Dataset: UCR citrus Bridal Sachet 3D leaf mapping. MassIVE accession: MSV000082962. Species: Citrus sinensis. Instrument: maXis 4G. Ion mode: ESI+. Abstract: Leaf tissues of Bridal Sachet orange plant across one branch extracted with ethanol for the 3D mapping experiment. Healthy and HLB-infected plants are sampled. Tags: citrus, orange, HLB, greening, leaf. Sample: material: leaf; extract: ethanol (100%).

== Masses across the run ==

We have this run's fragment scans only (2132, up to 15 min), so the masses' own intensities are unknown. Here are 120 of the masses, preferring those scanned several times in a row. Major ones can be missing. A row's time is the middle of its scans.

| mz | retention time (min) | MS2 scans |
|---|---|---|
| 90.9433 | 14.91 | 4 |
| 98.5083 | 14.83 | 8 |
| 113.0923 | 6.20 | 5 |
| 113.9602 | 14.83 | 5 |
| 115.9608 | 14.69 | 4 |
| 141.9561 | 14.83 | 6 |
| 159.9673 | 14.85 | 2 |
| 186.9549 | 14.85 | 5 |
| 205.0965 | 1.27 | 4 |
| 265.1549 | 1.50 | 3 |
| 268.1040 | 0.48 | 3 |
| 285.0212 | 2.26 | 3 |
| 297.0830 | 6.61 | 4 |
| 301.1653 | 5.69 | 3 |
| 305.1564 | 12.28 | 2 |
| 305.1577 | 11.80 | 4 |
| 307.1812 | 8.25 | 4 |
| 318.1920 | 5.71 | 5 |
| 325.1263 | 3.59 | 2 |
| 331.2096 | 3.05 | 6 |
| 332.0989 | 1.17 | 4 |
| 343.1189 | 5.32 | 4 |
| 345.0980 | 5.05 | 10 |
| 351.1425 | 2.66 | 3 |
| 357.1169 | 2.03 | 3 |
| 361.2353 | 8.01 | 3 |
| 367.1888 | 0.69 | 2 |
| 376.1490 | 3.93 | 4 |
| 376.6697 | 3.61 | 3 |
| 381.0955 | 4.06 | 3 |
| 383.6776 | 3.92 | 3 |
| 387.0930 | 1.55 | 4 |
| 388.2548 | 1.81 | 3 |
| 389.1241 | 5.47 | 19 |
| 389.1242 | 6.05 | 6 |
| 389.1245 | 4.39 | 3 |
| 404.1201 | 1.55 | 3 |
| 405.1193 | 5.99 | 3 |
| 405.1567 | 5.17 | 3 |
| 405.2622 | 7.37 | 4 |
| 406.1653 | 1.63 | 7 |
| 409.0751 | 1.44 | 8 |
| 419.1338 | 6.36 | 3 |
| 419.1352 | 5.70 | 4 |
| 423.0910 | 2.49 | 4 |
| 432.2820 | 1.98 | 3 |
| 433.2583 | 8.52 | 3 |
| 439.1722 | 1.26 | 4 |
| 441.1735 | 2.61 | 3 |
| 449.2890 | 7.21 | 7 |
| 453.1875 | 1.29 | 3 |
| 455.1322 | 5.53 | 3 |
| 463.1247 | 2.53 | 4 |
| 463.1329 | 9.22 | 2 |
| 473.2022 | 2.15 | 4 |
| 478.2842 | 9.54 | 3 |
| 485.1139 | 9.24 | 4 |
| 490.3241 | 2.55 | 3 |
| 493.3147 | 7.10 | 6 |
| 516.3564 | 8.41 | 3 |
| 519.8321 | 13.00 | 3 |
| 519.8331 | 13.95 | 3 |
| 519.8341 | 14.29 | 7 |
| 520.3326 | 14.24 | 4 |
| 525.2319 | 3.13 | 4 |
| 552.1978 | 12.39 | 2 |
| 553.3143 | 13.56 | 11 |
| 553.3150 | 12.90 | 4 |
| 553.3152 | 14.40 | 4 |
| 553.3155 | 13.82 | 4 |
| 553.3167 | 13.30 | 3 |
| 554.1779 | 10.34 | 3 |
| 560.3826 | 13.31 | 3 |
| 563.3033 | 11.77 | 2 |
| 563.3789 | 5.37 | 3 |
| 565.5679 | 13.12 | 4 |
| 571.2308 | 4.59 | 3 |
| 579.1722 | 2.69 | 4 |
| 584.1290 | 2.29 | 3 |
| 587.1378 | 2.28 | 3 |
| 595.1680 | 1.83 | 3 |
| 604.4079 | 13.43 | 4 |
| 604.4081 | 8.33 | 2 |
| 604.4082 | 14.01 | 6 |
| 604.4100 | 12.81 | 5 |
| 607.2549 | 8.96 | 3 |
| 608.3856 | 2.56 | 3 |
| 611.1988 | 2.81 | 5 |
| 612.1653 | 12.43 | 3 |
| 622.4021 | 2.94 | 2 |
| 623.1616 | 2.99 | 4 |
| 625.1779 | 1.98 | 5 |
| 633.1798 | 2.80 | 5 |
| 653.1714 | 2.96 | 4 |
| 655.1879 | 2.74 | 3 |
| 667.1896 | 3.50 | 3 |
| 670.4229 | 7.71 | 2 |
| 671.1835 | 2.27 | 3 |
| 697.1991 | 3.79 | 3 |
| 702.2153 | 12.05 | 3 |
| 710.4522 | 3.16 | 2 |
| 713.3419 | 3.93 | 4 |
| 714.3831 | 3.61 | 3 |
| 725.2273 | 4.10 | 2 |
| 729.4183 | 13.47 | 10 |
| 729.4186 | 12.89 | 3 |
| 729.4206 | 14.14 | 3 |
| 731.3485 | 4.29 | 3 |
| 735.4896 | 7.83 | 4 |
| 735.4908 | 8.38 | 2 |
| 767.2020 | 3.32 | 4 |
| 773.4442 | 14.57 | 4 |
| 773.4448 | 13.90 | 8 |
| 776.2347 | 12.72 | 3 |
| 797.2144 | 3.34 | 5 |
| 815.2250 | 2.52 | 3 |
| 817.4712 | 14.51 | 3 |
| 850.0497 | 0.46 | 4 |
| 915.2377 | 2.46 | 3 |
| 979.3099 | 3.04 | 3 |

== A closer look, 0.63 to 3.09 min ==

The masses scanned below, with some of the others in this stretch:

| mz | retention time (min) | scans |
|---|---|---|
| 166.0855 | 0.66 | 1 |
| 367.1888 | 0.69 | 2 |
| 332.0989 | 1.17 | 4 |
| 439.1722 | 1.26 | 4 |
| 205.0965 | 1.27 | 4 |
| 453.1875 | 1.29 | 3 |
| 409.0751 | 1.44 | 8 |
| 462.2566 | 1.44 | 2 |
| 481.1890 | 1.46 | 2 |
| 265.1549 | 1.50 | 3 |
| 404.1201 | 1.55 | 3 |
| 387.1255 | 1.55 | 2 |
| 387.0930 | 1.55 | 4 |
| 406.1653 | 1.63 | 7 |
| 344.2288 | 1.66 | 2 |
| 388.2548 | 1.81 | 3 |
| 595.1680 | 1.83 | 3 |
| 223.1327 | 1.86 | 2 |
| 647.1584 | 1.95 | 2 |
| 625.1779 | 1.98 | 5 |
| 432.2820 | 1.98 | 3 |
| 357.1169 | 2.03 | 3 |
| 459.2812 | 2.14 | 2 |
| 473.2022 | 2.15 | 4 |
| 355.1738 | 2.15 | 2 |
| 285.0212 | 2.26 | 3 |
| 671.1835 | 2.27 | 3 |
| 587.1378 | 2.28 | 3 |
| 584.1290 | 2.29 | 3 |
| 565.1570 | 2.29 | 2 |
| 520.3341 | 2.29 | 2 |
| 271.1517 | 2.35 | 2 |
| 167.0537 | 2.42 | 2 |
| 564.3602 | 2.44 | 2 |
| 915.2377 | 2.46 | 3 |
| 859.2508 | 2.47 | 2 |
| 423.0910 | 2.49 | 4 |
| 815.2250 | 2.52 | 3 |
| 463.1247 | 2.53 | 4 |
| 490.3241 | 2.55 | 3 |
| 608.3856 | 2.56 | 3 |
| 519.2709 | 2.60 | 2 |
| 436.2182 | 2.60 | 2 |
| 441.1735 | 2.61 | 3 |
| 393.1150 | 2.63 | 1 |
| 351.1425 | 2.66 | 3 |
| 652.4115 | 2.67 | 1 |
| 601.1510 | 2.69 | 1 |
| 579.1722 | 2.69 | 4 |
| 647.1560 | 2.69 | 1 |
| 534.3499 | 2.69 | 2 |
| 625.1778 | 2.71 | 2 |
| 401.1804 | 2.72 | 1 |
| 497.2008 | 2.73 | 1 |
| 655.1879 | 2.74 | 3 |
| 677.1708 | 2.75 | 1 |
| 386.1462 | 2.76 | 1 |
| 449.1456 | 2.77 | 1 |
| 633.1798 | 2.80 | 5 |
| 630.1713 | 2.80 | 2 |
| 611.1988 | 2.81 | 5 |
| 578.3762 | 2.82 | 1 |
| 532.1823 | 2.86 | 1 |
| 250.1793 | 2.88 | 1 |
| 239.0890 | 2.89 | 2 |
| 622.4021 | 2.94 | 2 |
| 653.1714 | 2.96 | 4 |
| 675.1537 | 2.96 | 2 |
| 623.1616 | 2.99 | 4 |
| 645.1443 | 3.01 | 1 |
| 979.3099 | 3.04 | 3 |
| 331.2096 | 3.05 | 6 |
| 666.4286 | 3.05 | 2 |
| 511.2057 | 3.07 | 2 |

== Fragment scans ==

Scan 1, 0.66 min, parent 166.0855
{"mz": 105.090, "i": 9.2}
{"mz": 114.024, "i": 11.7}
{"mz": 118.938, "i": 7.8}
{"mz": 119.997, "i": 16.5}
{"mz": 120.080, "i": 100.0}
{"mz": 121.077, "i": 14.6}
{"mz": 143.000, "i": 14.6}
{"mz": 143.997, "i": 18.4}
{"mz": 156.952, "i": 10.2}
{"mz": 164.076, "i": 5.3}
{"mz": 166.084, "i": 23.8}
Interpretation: Likely formula C9H11NO2 ([M+H]+, ion C9H12NO2+).
Annotated peaks:
166.084 precursor
120.080 C8H10N+
Candidates for C9H11NO2 [M+H]+, with the chance of each:
Phenylalanine, NC(Cc1ccccc1)C(=O)O: 18%
none of these: 82%

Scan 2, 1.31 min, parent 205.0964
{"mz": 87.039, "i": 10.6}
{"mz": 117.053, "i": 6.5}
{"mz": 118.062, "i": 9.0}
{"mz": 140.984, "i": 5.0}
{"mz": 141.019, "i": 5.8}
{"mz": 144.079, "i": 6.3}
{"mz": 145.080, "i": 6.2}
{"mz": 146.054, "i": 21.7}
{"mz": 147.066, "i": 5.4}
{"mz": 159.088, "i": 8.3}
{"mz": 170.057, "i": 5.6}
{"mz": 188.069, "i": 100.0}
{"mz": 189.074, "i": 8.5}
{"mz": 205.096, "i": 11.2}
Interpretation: Tryptophan, NC(Cc1c[nH]c2ccccc12)C(=O)O; C11H12N2O2, [M+H]+. No standard was run.
Annotated peaks:
205.096 precursor
188.069 C11H10NO2+
144.079 C10H10N+
Candidates for C11H12N2O2 [M+H]+, with the chance of each:
Tryptophan, NC(Cc1c[nH]c2ccccc12)C(=O)O: 90%
none of these: 10%

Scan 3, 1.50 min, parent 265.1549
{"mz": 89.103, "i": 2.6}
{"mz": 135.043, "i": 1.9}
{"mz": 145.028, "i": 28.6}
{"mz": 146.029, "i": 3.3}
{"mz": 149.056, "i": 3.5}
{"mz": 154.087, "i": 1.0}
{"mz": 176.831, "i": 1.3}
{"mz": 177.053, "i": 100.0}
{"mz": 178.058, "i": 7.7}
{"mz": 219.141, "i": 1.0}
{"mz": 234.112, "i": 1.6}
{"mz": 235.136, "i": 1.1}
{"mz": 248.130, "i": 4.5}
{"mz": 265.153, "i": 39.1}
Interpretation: Feruloylputrescine, COc1cc(C=CC(=O)NCCCCN)ccc1O; C14H20N2O3, [M+H]+. No standard was run. Likely class: Cinnamic acids and derivatives.
Annotated peaks:
265.153 precursor
177.053 C10H9O3+ feruloyl acylium
145.028 C9H5O2+
Candidates for C14H20N2O3 [M+H]+, with the chance of each:
Feruloylputrescine, COc1cc(C=CC(=O)NCCCCN)ccc1O: 99%
none of these: 1%

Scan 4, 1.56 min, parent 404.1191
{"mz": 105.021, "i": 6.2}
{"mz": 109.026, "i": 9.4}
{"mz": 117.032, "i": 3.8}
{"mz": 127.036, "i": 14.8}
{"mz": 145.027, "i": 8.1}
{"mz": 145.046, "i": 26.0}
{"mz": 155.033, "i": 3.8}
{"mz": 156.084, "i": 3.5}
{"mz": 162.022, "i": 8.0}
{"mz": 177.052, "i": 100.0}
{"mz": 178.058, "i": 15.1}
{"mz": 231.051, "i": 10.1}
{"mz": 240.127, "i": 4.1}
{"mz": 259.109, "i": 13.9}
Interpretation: Composition C16H22NO11+; not identified further. Another ion of the same compound would help confirm this.
Annotated peaks:
231.051 C9H11O7+
177.052 C10H9O3+
145.027 C9H5O2+

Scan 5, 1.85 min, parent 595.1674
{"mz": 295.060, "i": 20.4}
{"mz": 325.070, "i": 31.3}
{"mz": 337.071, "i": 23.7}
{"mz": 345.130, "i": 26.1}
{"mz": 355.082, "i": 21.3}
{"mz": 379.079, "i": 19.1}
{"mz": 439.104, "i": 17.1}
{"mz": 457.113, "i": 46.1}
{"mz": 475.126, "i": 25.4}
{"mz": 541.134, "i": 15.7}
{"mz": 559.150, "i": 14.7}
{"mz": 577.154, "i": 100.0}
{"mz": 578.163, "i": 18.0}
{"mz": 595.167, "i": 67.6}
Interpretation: Formula C27H30O15, ion [M+H]+. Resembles Vicenin 2 (O=c1cc(-c2ccc(O)cc2)oc2c(C3OC(CO)C(O)C(O)C3O)c(O)c(C3OC(CO)C(O)C(O)C3O)c(O)c12) but not peak for peak; possibly an isomer. Belongs to Phenylpropanoids and polyketides / Flavonoids.
Annotated peaks:
595.167 precursor
577.154 C27H29O14+
541.134 C27H25O12+
475.126 C23H23O11+
439.104 C16H23O14+
355.082 C19H15O7+
337.071 C19H13O6+
325.070 C18H13O6+
295.060 C17H11O5+

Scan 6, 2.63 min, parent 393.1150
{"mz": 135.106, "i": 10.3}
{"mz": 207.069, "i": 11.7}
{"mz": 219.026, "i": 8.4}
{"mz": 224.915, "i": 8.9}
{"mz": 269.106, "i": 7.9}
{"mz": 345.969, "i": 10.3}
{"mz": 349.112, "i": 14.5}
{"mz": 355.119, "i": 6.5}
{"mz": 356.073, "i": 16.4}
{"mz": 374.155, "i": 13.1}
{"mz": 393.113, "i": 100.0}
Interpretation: Composition C17H22NaO9+; not identified further. Another ion of the same compound would help confirm this.

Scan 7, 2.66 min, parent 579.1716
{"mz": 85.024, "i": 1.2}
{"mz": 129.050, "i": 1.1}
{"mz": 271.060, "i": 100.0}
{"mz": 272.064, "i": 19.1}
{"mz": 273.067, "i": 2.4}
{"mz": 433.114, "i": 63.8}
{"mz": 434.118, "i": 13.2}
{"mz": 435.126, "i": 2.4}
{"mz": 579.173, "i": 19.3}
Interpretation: [M+H]+ of C27H30O14; a weak lead is Isorhoifolin, CC1OC(OCC2OC(Oc3cc(O)c4c(=O)cc(-c5ccc(O)cc5)oc4c3)C(O)C(O)C2O)C(O)C(O)C1O or something close to it.
Annotated peaks:
433.114 C21H21O10+
271.060 C15H11O5+

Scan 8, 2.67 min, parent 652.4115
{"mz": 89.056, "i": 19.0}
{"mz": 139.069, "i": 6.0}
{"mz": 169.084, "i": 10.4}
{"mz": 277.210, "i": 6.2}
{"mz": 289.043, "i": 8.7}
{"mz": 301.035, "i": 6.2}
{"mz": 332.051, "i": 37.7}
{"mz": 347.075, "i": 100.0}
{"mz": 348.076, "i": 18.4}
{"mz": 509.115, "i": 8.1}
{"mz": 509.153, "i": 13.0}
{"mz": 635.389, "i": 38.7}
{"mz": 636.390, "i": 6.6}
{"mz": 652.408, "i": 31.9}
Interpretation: Ion formula probably C28H62NO15+. A better scan would help confirm this.

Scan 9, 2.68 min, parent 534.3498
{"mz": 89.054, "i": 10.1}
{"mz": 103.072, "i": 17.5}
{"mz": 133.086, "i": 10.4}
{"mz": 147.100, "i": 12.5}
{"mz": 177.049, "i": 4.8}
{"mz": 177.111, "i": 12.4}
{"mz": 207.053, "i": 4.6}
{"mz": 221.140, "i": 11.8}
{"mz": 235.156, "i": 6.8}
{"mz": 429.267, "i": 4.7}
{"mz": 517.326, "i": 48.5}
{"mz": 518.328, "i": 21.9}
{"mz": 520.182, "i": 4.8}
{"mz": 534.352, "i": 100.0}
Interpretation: Composition C23H52NO12+; not identified further.

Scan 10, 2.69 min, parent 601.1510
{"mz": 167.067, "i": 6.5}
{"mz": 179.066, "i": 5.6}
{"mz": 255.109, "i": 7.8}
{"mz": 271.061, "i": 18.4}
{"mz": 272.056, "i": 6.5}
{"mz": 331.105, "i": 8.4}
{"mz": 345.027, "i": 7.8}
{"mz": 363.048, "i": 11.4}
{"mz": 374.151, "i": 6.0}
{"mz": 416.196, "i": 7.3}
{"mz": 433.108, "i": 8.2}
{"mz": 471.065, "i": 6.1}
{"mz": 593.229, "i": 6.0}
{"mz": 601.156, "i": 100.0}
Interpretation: Comes out with scan 7, and the two masses fit one molecule, C27H30O14, as [M+H]+ there and [M+Na]+ here. The ion is then C27H30NaO14+.
Annotated peaks:
601.156 precursor
363.048 C18H12NaO7+
271.061 C15H11O5+
179.066 C8H12NaO3+
167.067 C7H12NaO3+
Candidates for C27H30O14 [M+Na]+, with the chance of each:
CC1OC(OC2C(Oc3ccc(-c4coc5cc(O)cc(O)c5c4=O)cc3)OC(CO)C(O)C2O)C(O)C(O)C1O: 5%
CC1OC(OCC2OC(Oc3cc(O)c4c(=O)c(O)c(-c5ccccc5)oc4c3)C(O)C(O)C2O)C(O)C(O)C1O: 4%
CC1OC(OCC2OC(Oc3ccc4oc(-c5ccc(O)cc5)cc(=O)c4c3O)C(O)C(O)C2O)C(O)C(O)C1O: 4%
CC1OC(OCC2OC(Oc3c(O)cc4oc(-c5ccccc5)cc(=O)c4c3O)C(O)C(O)C2O)C(O)C(O)C1O: 3%
none of these: 84%

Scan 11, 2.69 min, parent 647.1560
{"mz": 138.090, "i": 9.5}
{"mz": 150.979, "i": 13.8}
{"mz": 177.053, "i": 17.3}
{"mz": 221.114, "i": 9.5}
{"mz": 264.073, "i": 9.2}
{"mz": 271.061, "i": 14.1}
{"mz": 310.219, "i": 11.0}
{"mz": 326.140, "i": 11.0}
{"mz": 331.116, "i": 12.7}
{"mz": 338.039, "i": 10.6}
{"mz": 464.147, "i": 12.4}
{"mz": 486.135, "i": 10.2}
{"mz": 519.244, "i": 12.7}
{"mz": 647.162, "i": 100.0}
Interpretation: Ion formula probably C28H32NaO16+. A better scan would help confirm this.
Annotated peaks:
647.162 precursor
271.061 C15H11O5+
221.114 C11H18NaO3+
177.053 C10H9O3+
Candidates for C28H32O16 [M+Na]+, with the chance of each:
COc1cc(-c2oc3cc(OC4OC(COC5OC(C)C(O)C(O)C5O)C(O)C(O)C4O)cc(O)c3c(=O)c2O)ccc1O: 6%
Isorhamnetin 3-O-neohesperidoside, COc1cc(-c2oc3cc(O)cc(O)c3c(=O)c2OC2OC(CO)C(O)C(O)C2OC2OC(C)C(O)C(O)C2O)ccc1O: 4%
COc1ccc(-c2oc3cc(OC4OC(CO)C(O)C(O)C4OC4OC(C)C(O)C(O)C4O)cc(O)c3c(=O)c2O)cc1O: 3%
none of these: 87%

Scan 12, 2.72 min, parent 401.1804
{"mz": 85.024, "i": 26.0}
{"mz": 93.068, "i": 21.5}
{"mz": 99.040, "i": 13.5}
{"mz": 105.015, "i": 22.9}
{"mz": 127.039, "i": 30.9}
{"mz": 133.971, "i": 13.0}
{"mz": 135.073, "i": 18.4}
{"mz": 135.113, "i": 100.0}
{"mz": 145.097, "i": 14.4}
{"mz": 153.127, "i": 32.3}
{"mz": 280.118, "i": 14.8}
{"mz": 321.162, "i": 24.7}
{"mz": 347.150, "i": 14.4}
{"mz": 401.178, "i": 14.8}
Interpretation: Composition C19H29O9+; not identified further. A better scan would help confirm this. Much of the strong signal is not assigned to this ion.

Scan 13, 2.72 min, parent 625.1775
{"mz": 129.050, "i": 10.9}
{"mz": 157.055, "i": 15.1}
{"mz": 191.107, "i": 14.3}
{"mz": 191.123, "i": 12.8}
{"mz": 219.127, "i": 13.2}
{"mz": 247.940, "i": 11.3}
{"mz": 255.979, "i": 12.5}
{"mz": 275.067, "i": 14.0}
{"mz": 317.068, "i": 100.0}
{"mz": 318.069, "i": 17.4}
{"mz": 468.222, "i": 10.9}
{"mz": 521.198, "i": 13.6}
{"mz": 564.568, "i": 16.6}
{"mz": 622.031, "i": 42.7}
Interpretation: Composition C28H33O16+; not identified further. A better scan would help confirm this.

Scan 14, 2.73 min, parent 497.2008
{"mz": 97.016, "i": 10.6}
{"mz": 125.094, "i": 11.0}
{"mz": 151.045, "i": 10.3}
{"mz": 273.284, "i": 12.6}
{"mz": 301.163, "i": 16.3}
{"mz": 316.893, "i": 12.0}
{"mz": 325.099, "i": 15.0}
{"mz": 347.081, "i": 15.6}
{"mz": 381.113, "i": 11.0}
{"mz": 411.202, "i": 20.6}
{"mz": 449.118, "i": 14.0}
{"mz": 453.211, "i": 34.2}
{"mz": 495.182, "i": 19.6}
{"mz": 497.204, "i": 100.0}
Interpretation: Losses from the precursor: CO2 to 453.211, C3H2O3 to 411.202. No formula scored well. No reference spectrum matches.

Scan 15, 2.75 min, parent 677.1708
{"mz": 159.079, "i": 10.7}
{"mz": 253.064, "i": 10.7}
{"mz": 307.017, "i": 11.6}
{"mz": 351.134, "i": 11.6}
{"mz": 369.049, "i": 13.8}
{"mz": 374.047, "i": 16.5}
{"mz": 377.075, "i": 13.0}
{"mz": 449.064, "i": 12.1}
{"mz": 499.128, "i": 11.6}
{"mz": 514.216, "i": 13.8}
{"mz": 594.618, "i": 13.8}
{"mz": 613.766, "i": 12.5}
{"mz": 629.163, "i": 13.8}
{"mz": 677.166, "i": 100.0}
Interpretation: Likely formula C29H34O17 ([M+Na]+, ion C29H34NaO17+). Another ion of the same compound would help confirm this.
Annotated peaks:
677.166 precursor
449.064 C18H18NaO12+
307.017 C15H8NaO6+
159.079 C11H11O+

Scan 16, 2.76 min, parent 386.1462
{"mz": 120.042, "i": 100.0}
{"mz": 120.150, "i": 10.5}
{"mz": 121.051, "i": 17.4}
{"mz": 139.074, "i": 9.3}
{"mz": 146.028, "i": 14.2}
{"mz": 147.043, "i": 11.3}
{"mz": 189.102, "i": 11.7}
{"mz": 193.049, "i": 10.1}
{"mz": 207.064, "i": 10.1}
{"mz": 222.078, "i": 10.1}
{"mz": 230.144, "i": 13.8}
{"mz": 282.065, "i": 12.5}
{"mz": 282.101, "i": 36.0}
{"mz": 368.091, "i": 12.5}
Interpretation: Composition C17H24NO9+; not identified further. Likely class: Benzene and substituted derivatives. A better scan would help confirm this.
Annotated peaks:
207.064 C11H11O4+
193.049 C10H9O4+
147.043 C9H7O2+
139.074 C8H11O2+
121.051 C4H9O4+

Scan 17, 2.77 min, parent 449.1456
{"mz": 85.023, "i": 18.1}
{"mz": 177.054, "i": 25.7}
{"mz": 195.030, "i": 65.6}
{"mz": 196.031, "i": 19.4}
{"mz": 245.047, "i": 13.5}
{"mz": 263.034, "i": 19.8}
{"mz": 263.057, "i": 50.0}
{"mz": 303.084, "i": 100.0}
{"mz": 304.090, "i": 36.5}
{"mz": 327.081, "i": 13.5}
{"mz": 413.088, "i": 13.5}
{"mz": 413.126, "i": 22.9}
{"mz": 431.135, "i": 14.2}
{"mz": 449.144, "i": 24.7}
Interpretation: Ion formula probably C22H25O10+.
Annotated peaks:
449.144 precursor
431.135 C22H23O9+
303.084 C16H15O6+
195.030 C9H7O5+
177.054 C10H9O3+
Candidates for C22H24O10 [M+H]+, with the chance of each:
COc1ccc(C2CC(=O)c3c(O)cc(OC4OC(C)C(O)C(O)C4O)cc3O2)cc1O: 19%
COc1cc(C2CC(=O)c3c(cc(O)cc3OC3OC(C)C(O)C(O)C3O)O2)ccc1O: 4%
none of these: 77%

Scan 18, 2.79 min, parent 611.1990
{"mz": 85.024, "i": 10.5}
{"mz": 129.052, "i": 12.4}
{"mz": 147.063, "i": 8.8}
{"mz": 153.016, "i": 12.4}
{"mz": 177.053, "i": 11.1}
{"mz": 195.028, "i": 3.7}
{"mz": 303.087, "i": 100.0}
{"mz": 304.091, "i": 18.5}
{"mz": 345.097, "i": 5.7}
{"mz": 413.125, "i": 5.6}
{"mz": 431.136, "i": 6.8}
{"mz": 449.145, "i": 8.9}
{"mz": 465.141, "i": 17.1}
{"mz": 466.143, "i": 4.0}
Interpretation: [M+H]+ of Hesperidin (C28H34O15); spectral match. COc1ccc(C2CC(=O)c3c(O)cc(OC4OC(COC5OC(C)C(O)C(O)C5O)C(O)C(O)C4O)cc3O2)cc1O The spectrum does not separate it from 7-[(2-O-alpha-L-Rhamnopyranosyl-beta-D-glucopyranosyl)oxy]-4',5-dihydroxy-3'-methoxyflavanone (COc1cc(C2CC(=O)c3c(O)cc(OC4OC(CO)C(O)C(O)C4OC4OC(C)C(O)C(O)C4O)cc3O2)ccc1O).
Annotated peaks:
465.141 C22H25O11+
449.145 C22H25O10+
345.097 C18H17O7+
303.087 C16H15O6+
195.028 C9H7O5+
177.053 C10H9O3+
153.016 C7H5O4+
147.063 C6H11O4+

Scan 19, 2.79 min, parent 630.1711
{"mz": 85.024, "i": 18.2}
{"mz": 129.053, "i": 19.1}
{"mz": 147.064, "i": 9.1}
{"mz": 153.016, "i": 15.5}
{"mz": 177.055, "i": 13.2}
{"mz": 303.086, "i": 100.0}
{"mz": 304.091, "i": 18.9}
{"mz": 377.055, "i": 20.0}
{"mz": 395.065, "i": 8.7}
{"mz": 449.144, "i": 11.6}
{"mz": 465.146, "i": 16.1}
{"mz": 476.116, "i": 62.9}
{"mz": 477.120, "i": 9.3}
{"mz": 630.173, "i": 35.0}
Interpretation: Candidate ion formulas, none certain: C26H32NO17+, score 0.11. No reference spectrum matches.

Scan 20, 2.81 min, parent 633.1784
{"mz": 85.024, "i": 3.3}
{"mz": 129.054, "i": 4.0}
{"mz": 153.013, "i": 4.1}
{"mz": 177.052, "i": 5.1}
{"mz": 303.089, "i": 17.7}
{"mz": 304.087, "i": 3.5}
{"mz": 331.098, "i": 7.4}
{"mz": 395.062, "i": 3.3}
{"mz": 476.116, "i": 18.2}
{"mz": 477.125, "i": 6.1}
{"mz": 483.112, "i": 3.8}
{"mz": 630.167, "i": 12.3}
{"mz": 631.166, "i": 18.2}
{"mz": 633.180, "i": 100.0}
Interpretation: Elutes with scan 18, and together they fit one molecule, C28H34O15, as [M+H]+ there and [M+Na]+ here. From this scan alone: [M+Na]+ of C28H34O15; probably COc1cc(C2CC(=O)c3c(O)cc(OC4OC(CO)C(O)C(O)C4OC4OC(C)C(O)C(O)C4O)cc3O2)ccc1O or a near isomer.
Annotated peaks:
633.180 precursor
477.125 C19H25O14+
395.062 C17H15O11+
303.089 C9H19O11+
129.054 C6H9O3+
85.024 C2H6NaO2+

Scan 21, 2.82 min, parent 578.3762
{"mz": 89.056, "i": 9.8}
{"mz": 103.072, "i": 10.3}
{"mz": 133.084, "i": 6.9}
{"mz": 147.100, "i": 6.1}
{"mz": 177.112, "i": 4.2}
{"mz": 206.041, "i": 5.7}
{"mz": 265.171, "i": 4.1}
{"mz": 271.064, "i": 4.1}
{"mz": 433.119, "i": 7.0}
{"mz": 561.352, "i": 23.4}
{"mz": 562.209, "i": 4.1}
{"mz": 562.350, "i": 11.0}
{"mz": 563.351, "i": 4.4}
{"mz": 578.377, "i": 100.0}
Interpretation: Ion formula probably C25H56NO13+.

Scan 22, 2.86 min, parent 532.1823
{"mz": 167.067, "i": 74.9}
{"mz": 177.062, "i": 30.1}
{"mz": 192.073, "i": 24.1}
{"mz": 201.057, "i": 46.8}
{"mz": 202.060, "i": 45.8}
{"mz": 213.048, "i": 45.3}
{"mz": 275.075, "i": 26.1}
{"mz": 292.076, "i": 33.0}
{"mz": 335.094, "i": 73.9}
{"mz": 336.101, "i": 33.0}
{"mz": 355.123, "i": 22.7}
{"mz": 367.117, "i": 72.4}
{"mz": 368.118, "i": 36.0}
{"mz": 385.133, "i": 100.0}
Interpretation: Ion formula probably C26H30NO11+.
Annotated peaks:
367.117 C21H19O6+
355.123 C13H23O11+
336.101 C23H14NO2+
335.094 C13H19O10+
275.075 C11H15O8+

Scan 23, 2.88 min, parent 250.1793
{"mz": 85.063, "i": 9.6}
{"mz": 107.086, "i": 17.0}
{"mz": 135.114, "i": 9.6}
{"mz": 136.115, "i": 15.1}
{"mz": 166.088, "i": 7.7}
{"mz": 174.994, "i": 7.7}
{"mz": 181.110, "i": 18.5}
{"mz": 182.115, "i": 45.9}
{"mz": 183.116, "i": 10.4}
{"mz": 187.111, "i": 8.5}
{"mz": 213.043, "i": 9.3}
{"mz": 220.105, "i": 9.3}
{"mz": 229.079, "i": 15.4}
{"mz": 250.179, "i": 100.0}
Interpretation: Ion formula probably C15H24NO2+. A better scan would help confirm this.

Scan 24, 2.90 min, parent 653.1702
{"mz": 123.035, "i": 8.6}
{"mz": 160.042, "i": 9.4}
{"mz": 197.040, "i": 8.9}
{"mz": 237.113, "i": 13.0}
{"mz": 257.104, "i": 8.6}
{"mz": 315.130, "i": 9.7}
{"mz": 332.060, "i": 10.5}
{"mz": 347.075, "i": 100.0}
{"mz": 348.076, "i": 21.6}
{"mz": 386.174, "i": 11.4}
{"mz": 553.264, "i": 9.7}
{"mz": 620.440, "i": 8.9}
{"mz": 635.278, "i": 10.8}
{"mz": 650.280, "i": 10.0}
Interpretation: Ion formula probably C29H33O17+.
Annotated peaks:
347.075 C17H15O8+
315.130 C11H23O10+
237.113 C13H17O4+
Candidates for C29H32O17 [M+H]+, with the chance of each:
COc1cc(-c2oc3c(OC)c(O)cc(O)c3c(=O)c2OC2OC(COC(=O)CC(C)(O)CC(=O)O)C(O)C(O)C2O)ccc1O: 19%
none of these: 81%

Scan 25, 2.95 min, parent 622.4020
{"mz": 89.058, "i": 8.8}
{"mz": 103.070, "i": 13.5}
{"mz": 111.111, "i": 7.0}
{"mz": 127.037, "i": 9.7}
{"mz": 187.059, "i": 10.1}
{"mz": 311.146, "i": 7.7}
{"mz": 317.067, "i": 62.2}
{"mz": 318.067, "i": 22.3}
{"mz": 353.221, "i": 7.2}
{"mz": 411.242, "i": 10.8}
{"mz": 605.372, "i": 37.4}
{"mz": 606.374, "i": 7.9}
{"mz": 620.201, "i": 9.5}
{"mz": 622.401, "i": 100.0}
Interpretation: Ion formula probably C27H60NO14+. A better scan would help confirm this.

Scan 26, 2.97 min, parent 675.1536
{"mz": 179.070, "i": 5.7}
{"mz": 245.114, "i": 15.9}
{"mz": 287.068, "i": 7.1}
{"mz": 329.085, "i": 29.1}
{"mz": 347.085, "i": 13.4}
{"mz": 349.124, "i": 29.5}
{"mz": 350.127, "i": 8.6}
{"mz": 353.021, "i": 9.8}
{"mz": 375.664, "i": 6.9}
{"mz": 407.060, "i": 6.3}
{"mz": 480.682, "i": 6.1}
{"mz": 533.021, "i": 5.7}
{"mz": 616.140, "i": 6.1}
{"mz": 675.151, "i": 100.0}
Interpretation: Ion formula probably C29H32NaO17+.
Annotated peaks:
675.151 precursor
245.114 C13H18NaO3+
179.070 C10H11O3+

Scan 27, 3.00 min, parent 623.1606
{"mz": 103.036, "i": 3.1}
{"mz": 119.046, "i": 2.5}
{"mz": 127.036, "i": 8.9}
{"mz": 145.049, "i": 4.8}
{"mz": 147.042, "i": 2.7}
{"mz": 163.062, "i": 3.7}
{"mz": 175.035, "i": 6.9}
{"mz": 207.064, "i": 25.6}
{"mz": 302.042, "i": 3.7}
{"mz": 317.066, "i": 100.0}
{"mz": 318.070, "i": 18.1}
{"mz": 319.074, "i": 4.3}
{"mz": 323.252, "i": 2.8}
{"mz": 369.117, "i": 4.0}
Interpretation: [M+H]+ of C28H30O16; a weak lead is COc1cc(-c2oc3cc(O)cc(O)c3c(=O)c2OC2OC(COC(=O)CC(C)(O)CC(=O)O)C(O)C(O)C2O)ccc1O or something close to it.
Annotated peaks:
317.066 C16H13O7+
207.064 C11H11O4+
145.049 C6H9O4+

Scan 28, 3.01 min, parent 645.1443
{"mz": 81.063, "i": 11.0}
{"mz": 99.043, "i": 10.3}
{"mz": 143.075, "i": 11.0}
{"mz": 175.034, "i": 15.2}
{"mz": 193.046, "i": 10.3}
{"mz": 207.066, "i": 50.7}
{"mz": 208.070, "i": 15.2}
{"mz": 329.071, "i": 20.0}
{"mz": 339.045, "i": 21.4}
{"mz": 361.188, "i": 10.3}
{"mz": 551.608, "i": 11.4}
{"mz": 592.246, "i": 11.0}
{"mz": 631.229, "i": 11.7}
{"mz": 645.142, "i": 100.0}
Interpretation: Elutes with scan 27, and the two masses fit one molecule, C28H30O16, as [M+H]+ there and [M+Na]+ here. That would make the ion C28H30NaO16+.
Annotated peaks:
645.142 precursor
329.071 C10H17O12+
207.066 C11H11O4+
193.046 C8H10NaO4+
175.034 C8H8NaO3+

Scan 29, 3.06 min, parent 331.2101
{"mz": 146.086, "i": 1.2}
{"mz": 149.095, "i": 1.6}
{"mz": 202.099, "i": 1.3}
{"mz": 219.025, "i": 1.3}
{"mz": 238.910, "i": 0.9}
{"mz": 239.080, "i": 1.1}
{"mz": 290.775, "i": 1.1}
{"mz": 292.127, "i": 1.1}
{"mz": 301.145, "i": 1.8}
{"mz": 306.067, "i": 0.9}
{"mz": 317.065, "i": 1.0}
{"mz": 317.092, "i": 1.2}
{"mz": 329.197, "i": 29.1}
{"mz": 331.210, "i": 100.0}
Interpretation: Ion formula probably C15H32NaO6+. Another ion of the same compound would help confirm this.

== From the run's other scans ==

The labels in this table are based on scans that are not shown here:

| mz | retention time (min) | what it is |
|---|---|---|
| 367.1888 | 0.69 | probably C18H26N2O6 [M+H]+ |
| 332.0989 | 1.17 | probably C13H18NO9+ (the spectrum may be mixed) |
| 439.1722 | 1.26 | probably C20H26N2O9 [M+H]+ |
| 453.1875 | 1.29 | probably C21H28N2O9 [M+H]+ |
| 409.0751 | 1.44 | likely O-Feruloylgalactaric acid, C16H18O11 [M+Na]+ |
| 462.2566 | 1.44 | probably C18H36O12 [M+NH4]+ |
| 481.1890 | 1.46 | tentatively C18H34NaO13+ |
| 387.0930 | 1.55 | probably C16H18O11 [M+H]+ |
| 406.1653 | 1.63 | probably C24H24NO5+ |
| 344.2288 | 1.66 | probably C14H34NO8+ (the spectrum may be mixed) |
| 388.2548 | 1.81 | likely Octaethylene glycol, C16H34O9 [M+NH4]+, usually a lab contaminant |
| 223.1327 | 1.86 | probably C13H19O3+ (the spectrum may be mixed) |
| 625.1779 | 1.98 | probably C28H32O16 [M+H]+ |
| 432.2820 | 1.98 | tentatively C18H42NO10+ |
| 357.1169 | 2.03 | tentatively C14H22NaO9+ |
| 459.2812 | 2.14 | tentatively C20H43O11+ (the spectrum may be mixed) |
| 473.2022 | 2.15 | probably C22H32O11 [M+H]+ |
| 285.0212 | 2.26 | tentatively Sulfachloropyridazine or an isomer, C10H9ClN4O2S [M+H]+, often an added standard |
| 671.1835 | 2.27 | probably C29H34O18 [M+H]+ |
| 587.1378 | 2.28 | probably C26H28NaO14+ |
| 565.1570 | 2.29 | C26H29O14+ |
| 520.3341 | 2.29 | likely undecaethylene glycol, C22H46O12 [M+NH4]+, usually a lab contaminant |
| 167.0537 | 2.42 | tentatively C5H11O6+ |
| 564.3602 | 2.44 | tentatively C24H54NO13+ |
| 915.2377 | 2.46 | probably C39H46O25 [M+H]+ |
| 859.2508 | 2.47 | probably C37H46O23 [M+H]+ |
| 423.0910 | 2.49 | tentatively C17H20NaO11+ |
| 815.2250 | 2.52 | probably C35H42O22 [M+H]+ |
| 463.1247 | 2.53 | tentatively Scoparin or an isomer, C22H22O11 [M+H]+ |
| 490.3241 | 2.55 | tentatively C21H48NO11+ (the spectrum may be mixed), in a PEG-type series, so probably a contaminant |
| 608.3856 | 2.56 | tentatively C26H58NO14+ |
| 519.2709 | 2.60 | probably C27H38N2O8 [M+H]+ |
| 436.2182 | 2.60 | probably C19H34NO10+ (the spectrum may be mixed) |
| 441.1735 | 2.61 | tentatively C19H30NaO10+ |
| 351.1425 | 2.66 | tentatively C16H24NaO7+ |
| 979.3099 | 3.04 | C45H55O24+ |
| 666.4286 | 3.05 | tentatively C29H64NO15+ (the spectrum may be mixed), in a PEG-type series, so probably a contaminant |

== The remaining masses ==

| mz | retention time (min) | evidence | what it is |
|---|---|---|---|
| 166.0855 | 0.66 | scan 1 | probably C9H11NO2 [M+H]+ |
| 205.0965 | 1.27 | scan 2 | Tryptophan, C11H12N2O2 [M+H]+ |
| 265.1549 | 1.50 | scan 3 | Feruloylputrescine, C14H20N2O3 [M+H]+ |
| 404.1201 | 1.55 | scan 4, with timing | probably [M+NH4]+ of the molecule that gives 387.0930 (C16H18O11) |
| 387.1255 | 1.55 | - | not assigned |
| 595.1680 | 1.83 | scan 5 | tentatively Vicenin 2 or an isomer, C27H30O15 [M+H]+ |
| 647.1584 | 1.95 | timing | probably [M+Na]+ of the molecule that gives 625.1779 (C28H32O16) |
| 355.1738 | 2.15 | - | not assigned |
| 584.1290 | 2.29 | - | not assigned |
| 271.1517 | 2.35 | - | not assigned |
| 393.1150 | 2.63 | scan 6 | probably C17H22NaO9+ |
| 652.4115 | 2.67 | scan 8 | tentatively C28H62NO15+ |
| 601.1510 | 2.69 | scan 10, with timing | probably [M+Na]+ of the molecule that gives 579.1722 (tentatively Isorhoifolin or an isomer) |
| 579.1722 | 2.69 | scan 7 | tentatively Isorhoifolin or an isomer, C27H30O14 [M+H]+ |
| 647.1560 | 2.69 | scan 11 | tentatively C28H32NaO16+ |
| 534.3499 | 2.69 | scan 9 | probably C23H52NO12+, in a PEG-type series, so probably a contaminant |
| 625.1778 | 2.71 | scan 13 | probably C28H33O16+ |
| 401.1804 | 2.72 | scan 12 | probably C19H29O9+ (the spectrum may be mixed) |
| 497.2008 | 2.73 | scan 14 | not assigned |
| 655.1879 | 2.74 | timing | probably [M+H]+ of the molecule that gives 677.1708 (C29H34O17) |
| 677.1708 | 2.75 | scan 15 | probably C29H34O17 [M+Na]+ |
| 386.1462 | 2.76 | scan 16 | probably C17H24NO9+ |
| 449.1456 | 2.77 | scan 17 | tentatively C22H25O10+ |
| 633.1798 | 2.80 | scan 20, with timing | likely COc1cc(C2CC(=O)c3c(O)cc(OC4OC(CO)C(O)C(O)C4OC4OC(C)C(O)C(O)C4O)cc3O2)ccc1O or an isomer, C28H34O15 [M+Na]+, though it may just be [M+Na]+ of the molecule that gives 611.1988 (putatively Hesperidin or an isomer) |
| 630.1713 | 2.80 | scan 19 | not assigned |
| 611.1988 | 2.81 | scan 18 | putatively Hesperidin or an isomer, C28H34O15 [M+H]+ |
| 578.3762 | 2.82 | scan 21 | tentatively C25H56NO13+, in a PEG-type series, so probably a contaminant |
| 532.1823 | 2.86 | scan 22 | tentatively C26H30NO11+ |
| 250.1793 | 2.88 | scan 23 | tentatively C15H24NO2+ |
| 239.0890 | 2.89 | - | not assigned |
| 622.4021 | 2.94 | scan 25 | tentatively C27H60NO14+, in a PEG-type series, so probably a contaminant |
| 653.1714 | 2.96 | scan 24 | tentatively C29H33O17+ |
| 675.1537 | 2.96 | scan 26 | tentatively C29H32NaO17+ |
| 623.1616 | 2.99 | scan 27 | tentatively COc1cc(-c2oc3cc(O)cc(O)c3c(=O)c2OC2OC(COC(=O)CC(C)(O)CC(=O)O)C(O)C(O)C2O)ccc1O or an isomer, C28H30O16 [M+H]+ |
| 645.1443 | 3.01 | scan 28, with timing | probably [M+Na]+ of the molecule that gives 623.1616 (C28H30O16) |
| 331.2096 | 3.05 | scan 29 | tentatively C15H32NaO6+ |
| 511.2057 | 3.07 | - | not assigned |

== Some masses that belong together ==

- At 1.55 min, 2 masses probably come from one molecule, C16H18O11: 387.0930 [M+H]+ and 404.1201 [M+NH4]+.
- At 1.98 min, 2 masses probably come from one molecule, C28H32O16: 625.1779 [M+H]+ and 647.1584 [M+Na]+.
- At 2.69 min, 2 masses probably come from one molecule, tentatively Isorhoifolin or an isomer (C27H30O14): 579.1722 [M+H]+ and 601.1510 [M+Na]+.
- At 2.75 min, 2 masses probably come from one molecule, C29H34O17: 677.1708 [M+Na]+ and 655.1879 [M+H]+.
- At 2.99 min, 2 masses probably come from one molecule, tentatively COc1cc(-c2oc3cc(O)cc(O)c3c(=O)c2OC2OC(COC(=O)CC(C)(O)CC(=O)O)C(O)C(O)C2O)ccc1O or an isomer (C28H30O16): 623.1616 [M+H]+ and 645.1443 [M+Na]+.